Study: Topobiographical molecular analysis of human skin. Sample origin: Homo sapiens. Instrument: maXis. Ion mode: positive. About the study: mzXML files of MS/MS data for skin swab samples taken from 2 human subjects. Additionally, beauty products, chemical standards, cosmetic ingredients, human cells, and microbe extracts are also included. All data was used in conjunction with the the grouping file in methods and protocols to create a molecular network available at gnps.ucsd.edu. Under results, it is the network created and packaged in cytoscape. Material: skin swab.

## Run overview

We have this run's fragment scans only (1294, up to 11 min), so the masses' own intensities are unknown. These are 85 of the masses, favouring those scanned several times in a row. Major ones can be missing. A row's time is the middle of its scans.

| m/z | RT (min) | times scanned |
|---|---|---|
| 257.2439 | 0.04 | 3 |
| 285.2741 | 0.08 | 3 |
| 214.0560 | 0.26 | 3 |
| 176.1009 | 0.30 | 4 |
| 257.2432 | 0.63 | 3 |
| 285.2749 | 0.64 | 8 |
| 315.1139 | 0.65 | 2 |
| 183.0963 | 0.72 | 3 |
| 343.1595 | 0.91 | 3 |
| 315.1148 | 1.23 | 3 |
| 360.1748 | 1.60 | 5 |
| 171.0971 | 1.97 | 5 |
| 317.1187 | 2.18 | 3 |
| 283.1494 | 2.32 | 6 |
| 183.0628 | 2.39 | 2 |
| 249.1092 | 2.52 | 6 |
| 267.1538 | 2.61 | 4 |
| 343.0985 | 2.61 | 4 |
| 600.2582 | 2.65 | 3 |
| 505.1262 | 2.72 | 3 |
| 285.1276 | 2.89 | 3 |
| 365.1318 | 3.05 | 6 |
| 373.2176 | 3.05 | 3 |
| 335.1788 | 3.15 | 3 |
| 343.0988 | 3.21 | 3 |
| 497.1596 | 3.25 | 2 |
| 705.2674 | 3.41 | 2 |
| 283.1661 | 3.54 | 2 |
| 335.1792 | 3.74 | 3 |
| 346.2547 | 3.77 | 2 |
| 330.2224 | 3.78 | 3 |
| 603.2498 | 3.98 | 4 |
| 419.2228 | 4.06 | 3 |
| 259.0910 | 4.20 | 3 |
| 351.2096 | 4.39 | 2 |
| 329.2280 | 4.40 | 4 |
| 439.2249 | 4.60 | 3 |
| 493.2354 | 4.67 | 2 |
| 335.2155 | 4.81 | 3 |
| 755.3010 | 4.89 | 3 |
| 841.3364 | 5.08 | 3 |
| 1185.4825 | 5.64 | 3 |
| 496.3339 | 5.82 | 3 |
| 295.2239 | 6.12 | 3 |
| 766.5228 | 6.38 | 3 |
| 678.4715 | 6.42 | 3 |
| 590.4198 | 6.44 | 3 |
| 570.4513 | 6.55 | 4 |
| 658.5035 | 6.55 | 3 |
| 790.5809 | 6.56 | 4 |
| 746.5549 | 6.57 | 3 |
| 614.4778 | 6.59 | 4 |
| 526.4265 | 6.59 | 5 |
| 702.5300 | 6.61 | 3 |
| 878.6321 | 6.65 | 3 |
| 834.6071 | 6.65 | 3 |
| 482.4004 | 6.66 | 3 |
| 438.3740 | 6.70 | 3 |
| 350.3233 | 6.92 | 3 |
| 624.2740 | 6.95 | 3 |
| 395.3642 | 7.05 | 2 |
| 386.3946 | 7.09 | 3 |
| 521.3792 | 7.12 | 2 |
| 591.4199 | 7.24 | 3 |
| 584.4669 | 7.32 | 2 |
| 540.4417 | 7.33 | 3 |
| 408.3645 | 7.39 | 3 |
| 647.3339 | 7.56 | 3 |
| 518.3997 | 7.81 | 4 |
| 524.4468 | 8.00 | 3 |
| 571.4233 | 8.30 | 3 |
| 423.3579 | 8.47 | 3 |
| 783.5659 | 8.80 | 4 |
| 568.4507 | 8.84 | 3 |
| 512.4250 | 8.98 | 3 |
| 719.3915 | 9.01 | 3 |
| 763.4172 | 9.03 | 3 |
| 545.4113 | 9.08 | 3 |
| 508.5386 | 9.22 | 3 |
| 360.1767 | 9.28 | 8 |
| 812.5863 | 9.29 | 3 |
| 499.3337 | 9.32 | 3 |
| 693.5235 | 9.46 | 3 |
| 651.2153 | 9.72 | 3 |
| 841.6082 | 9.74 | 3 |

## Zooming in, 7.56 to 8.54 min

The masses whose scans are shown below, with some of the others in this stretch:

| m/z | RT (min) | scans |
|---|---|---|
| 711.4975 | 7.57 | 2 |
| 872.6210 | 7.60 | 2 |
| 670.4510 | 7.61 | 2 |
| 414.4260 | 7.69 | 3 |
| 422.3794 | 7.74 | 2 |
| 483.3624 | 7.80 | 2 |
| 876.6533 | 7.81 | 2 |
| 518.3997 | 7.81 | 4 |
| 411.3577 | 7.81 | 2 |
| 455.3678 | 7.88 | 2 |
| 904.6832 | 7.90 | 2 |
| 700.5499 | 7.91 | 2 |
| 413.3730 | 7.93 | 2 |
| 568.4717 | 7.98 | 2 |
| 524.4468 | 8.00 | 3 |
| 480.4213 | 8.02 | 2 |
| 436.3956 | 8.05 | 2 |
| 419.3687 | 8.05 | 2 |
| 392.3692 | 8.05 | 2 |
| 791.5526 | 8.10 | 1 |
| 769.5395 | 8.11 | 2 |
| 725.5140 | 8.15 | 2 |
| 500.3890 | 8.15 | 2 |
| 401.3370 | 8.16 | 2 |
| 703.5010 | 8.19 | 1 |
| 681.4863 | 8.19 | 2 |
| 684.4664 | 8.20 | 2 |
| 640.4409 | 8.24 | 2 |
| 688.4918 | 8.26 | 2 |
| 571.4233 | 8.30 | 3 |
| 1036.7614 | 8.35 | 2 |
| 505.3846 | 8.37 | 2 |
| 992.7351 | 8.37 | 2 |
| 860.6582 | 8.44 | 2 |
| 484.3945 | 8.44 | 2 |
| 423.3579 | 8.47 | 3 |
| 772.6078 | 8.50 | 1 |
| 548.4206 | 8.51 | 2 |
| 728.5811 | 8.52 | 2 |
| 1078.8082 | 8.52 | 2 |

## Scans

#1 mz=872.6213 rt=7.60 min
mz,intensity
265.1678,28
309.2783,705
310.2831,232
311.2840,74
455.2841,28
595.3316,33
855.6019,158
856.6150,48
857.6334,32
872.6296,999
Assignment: C44H90NO15+; most likely C44H86O15 as [M+NH4]+. No structure assigned. This scan alone may not settle the call.
Peaks: 309.2783 = C20H37O2+; 455.2841 = C21H43O10+; 855.6019 = C44H87O15+ (NH3 lost); 872.6296 = C44H90NO15+ (precursor)
Possible structures for C44H86O15 [M+NH4]+ (probability): 12% CCCCCCCCC=CCCCCCCCC(=O)OCCOCCOCCOCCOCCOCCOCCOCCOCCOCCOCCOCCOCCO (in silico); 88% none of these

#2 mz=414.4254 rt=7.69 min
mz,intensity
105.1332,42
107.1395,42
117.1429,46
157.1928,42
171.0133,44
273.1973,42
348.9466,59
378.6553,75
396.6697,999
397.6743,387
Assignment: Tentative composition C26H56NO2+. This scan alone may not settle the call. Much of the strong signal is not assigned to this ion.

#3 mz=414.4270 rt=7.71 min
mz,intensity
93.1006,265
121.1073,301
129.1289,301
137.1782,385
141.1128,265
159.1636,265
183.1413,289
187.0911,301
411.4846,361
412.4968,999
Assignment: Tentative composition C26H56NO2+. This scan alone may not settle the call. Much of the strong signal is not assigned to this ion.

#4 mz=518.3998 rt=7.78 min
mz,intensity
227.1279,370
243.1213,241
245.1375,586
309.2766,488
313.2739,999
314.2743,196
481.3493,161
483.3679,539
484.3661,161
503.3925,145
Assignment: Tentative composition C28H56NO7+.
Peaks: 227.1279 = C12H19O4+; 243.1213 = C12H19O5+; 245.1375 = C12H21O5+; 309.2766 = C20H37O2+; 313.2739 = C19H37O3+; 483.3679 = C28H51O6+ (H2O + NH3 lost); 484.3661 = C27H50NO6+

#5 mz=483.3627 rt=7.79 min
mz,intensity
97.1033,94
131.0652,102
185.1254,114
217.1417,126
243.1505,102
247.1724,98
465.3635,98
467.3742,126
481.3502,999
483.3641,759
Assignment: Tentative composition C28H51O6+. Possibly formed in the source.

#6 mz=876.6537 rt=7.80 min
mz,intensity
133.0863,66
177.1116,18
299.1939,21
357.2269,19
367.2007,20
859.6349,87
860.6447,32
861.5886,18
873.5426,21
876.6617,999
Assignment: C44H94NO15+; most likely C44H90O15 as [M+NH4]+. No structure assigned. This scan alone may not settle the call.
Peaks: 133.0863 = C6H13O3+; 177.1116 = C8H17O4+; 357.2269 = C19H33O6+; 367.2007 = C27H27O+; 859.6349 = C44H91O15+ (NH3 lost); 876.6617 = C44H94NO15+ (precursor)
Possible structures for C44H90O15 [M+NH4]+ (probability): 25% CCCCCCCCCCCCCCCCOCCOCCOCCOCCOCCOCCOCCOCCOCCOCCOCCOCCOCCOCCO; 75% none of these

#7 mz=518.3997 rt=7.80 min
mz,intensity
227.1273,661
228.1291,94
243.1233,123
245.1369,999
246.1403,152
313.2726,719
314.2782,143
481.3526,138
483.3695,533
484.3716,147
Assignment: Tentative composition C28H56NO7+.
Peaks: 227.1273 = C12H19O4+; 243.1233 = C12H19O5+; 245.1369 = C12H21O5+; 313.2726 = C19H37O3+; 483.3695 = C28H51O6+ (H2O + NH3 lost)

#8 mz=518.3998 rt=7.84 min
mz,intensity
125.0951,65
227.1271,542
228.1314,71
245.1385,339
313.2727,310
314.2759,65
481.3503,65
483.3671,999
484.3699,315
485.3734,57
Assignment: Tentative composition C28H56NO7+.
Peaks: 125.0951 = C8H13O+; 227.1271 = C12H19O4+; 245.1385 = C12H21O5+; 313.2727 = C19H37O3+; 483.3671 = C28H51O6+ (H2O + NH3 lost)

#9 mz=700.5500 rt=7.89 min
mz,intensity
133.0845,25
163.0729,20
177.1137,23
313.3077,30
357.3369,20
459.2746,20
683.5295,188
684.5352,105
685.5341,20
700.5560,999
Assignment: Tentatively CCCCCCCCCCCCCCCCOCCOCCOCCOCCOCCOCCOCCOCCOCCOCCO or a related isomer (C36H74O11, [M+NH4]+). Likely class: Organooxygen compounds.
Peaks: 133.0845 = C6H13O3+; 163.0729 = C10H11O2+; 313.3077 = C20H41O2+; 459.2746 = C20H43O11+; 683.5295 = C36H75O11+ (NH3 lost); 700.5560 = C36H78NO11+ (precursor)
Possible structures for C36H74O11 [M+NH4]+ (probability): 41% CCCCCCCCCCCCCCCCOCCOCCOCCOCCOCCOCCOCCOCCOCCOCCO; 59% none of these

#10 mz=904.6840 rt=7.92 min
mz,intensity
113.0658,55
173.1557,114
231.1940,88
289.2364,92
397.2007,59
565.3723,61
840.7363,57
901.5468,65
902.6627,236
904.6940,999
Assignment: Tentative composition C46H98NO15+. This ion alone may not settle the call.

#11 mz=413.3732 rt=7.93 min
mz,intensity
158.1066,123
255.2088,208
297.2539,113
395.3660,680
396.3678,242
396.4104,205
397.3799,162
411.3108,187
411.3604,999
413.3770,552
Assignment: Tentative composition C29H49O+. This scan alone may not settle the call.

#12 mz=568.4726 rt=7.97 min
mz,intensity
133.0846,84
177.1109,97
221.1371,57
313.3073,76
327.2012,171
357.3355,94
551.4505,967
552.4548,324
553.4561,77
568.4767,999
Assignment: Tentatively CCCCCCCCCCCCCCCCOCCOCCOCCOCCOCCOCCOCCO or a related isomer (C30H62O8, [M+NH4]+). Likely class: Organooxygen compounds.
Peaks: 327.2012 = C14H31O8+; 551.4505 = C30H63O8+ (NH3 lost); 568.4767 = C30H66NO8+ (precursor)

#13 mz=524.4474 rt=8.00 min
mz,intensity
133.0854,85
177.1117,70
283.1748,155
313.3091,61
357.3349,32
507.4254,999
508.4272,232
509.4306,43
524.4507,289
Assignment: C28H62NO7+; most likely C28H58O7 as [M+NH4]+. No structure assigned. Likely class: Organooxygen compounds. This scan alone may not settle the call.
Peaks: 283.1748 = C12H27O7+; 507.4254 = C28H59O7+ (NH3 lost); 524.4507 = C28H62NO7+ (precursor)
Possible structures for C28H58O7 [M+NH4]+ (probability): 47% CCCCCCCCCCCCCCCCOCCOCCOCCOCCOCCOCCO; 53% none of these

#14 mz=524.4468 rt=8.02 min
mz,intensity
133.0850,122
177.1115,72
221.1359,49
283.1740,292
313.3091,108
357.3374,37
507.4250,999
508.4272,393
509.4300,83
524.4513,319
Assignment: C28H62NO7+; most likely C28H58O7 as [M+NH4]+. No structure assigned. Likely class: Organooxygen compounds. This scan alone may not settle the call.
Peaks: 283.1740 = C12H27O7+; 507.4250 = C28H59O7+ (NH3 lost); 524.4513 = C28H62NO7+ (precursor)
Possible structures for C28H58O7 [M+NH4]+ (probability): 47% CCCCCCCCCCCCCCCCOCCOCCOCCOCCOCCOCCO; 53% none of these

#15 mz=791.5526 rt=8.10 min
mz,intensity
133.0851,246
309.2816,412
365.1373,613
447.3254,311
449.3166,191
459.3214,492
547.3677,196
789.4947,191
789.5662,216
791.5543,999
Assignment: Tentative composition C40H80NaO13+. This ion alone may not settle the call.

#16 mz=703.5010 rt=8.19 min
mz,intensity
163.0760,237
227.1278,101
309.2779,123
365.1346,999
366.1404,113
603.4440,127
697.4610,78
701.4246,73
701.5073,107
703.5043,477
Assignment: Tentative composition C36H72NaO11+. This ion alone may not settle the call.

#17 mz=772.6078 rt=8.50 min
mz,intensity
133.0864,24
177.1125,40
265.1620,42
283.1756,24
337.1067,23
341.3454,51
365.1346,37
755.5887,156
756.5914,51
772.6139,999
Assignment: Tentative composition C40H86NO12+. The call may need more than this one scan.
Peaks: 133.0864 = C6H13O3+; 177.1125 = C8H17O4+; 265.1620 = C12H25O6+; 283.1756 = C12H27O7+; 755.5887 = C40H83O12+ (NH3 lost); 772.6139 = C40H86NO12+ (precursor)
Possible structures for C40H82O12 [M+NH4]+ (probability): 24% CCCCCCCCCCCCCCCCCCOCCOCCOCCOCCOCCOCCOCCOCCOCCOCCOCCO; 76% none of these

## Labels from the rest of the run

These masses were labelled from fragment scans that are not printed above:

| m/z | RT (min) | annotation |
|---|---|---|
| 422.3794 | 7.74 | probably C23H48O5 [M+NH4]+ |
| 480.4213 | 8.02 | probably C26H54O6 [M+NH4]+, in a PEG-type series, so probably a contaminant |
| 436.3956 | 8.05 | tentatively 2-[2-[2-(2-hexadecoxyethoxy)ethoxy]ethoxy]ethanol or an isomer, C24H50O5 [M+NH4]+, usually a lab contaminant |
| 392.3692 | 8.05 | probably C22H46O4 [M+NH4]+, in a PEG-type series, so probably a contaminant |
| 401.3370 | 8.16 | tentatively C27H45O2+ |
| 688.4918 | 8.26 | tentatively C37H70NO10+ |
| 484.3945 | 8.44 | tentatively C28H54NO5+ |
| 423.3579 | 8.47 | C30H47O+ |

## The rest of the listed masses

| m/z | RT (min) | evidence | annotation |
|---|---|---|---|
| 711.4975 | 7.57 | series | probably an ethoxylated polymer, in a series 44.026 Da apart in neutral mass |
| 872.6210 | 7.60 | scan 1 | probably C44H86O15 [M+NH4]+ |
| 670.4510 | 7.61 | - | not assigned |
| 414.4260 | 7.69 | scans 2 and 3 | tentatively C26H56NO2+ (the spectrum may be mixed) |
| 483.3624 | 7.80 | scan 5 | tentatively C28H51O6+ |
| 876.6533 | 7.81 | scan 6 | probably C44H90O15 [M+NH4]+ |
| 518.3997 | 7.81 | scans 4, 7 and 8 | tentatively C28H56NO7+ |
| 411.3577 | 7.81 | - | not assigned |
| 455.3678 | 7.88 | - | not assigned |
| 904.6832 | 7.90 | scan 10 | tentatively C46H98NO15+ |
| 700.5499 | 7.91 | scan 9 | tentatively CCCCCCCCCCCCCCCCOCCOCCOCCOCCOCCOCCOCCOCCOCCOCCO or an isomer, C36H74O11 [M+NH4]+, usually a lab contaminant |
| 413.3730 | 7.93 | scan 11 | tentatively C29H49O+ |
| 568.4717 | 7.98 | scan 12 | tentatively CCCCCCCCCCCCCCCCOCCOCCOCCOCCOCCOCCOCCO or an isomer, C30H62O8 [M+NH4]+, usually a lab contaminant |
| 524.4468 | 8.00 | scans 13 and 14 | probably C28H58O7 [M+NH4]+, in a PEG-type series, so probably a contaminant |
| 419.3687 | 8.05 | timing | probably [M+H]+ of the molecule that gives 436.3956 (C24H50O5), usually a lab contaminant |
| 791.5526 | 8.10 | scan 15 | tentatively C40H80NaO13+, in a PEG-type series, so probably a contaminant |
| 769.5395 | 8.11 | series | probably an ethoxylated polymer, in a series 44.026 Da apart in neutral mass |
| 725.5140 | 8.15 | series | probably an ethoxylated polymer, in a series 44.026 Da apart in neutral mass |
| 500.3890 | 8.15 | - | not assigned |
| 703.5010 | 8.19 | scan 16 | tentatively C36H72NaO11+, in a PEG-type series, so probably a contaminant |
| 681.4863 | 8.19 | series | probably an ethoxylated polymer, in a series 44.026 Da apart in neutral mass |
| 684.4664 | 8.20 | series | probably an ethoxylated polymer, in a series 44.026 Da apart in neutral mass |
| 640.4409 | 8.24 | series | probably an ethoxylated polymer, in a series 44.026 Da apart in neutral mass |
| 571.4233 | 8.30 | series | probably an ethoxylated polymer, in a series 44.026 Da apart in neutral mass |
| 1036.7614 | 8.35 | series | probably an ethoxylated polymer, in a series 44.026 Da apart in neutral mass |
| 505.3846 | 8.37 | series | probably an ethoxylated polymer, in a series 44.026 Da apart in neutral mass |
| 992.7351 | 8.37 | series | probably an ethoxylated polymer, in a series 44.026 Da apart in neutral mass |
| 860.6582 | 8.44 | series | probably an ethoxylated polymer, in a series 44.026 Da apart in neutral mass |
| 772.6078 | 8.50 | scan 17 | tentatively C40H86NO12+, in a PEG-type series, so probably a contaminant |
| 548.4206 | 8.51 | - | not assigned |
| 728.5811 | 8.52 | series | probably an ethoxylated polymer, in a series 44.026 Da apart in neutral mass |
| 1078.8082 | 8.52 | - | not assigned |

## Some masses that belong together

- At 8.05 min, 2 masses probably come from one molecule, tentatively 2-[2-[2-(2-hexadecoxyethoxy)ethoxy]ethoxy]ethanol or an isomer (C24H50O5), usually a lab contaminant: 436.3956 [M+NH4]+ and 419.3687 [M+H]+.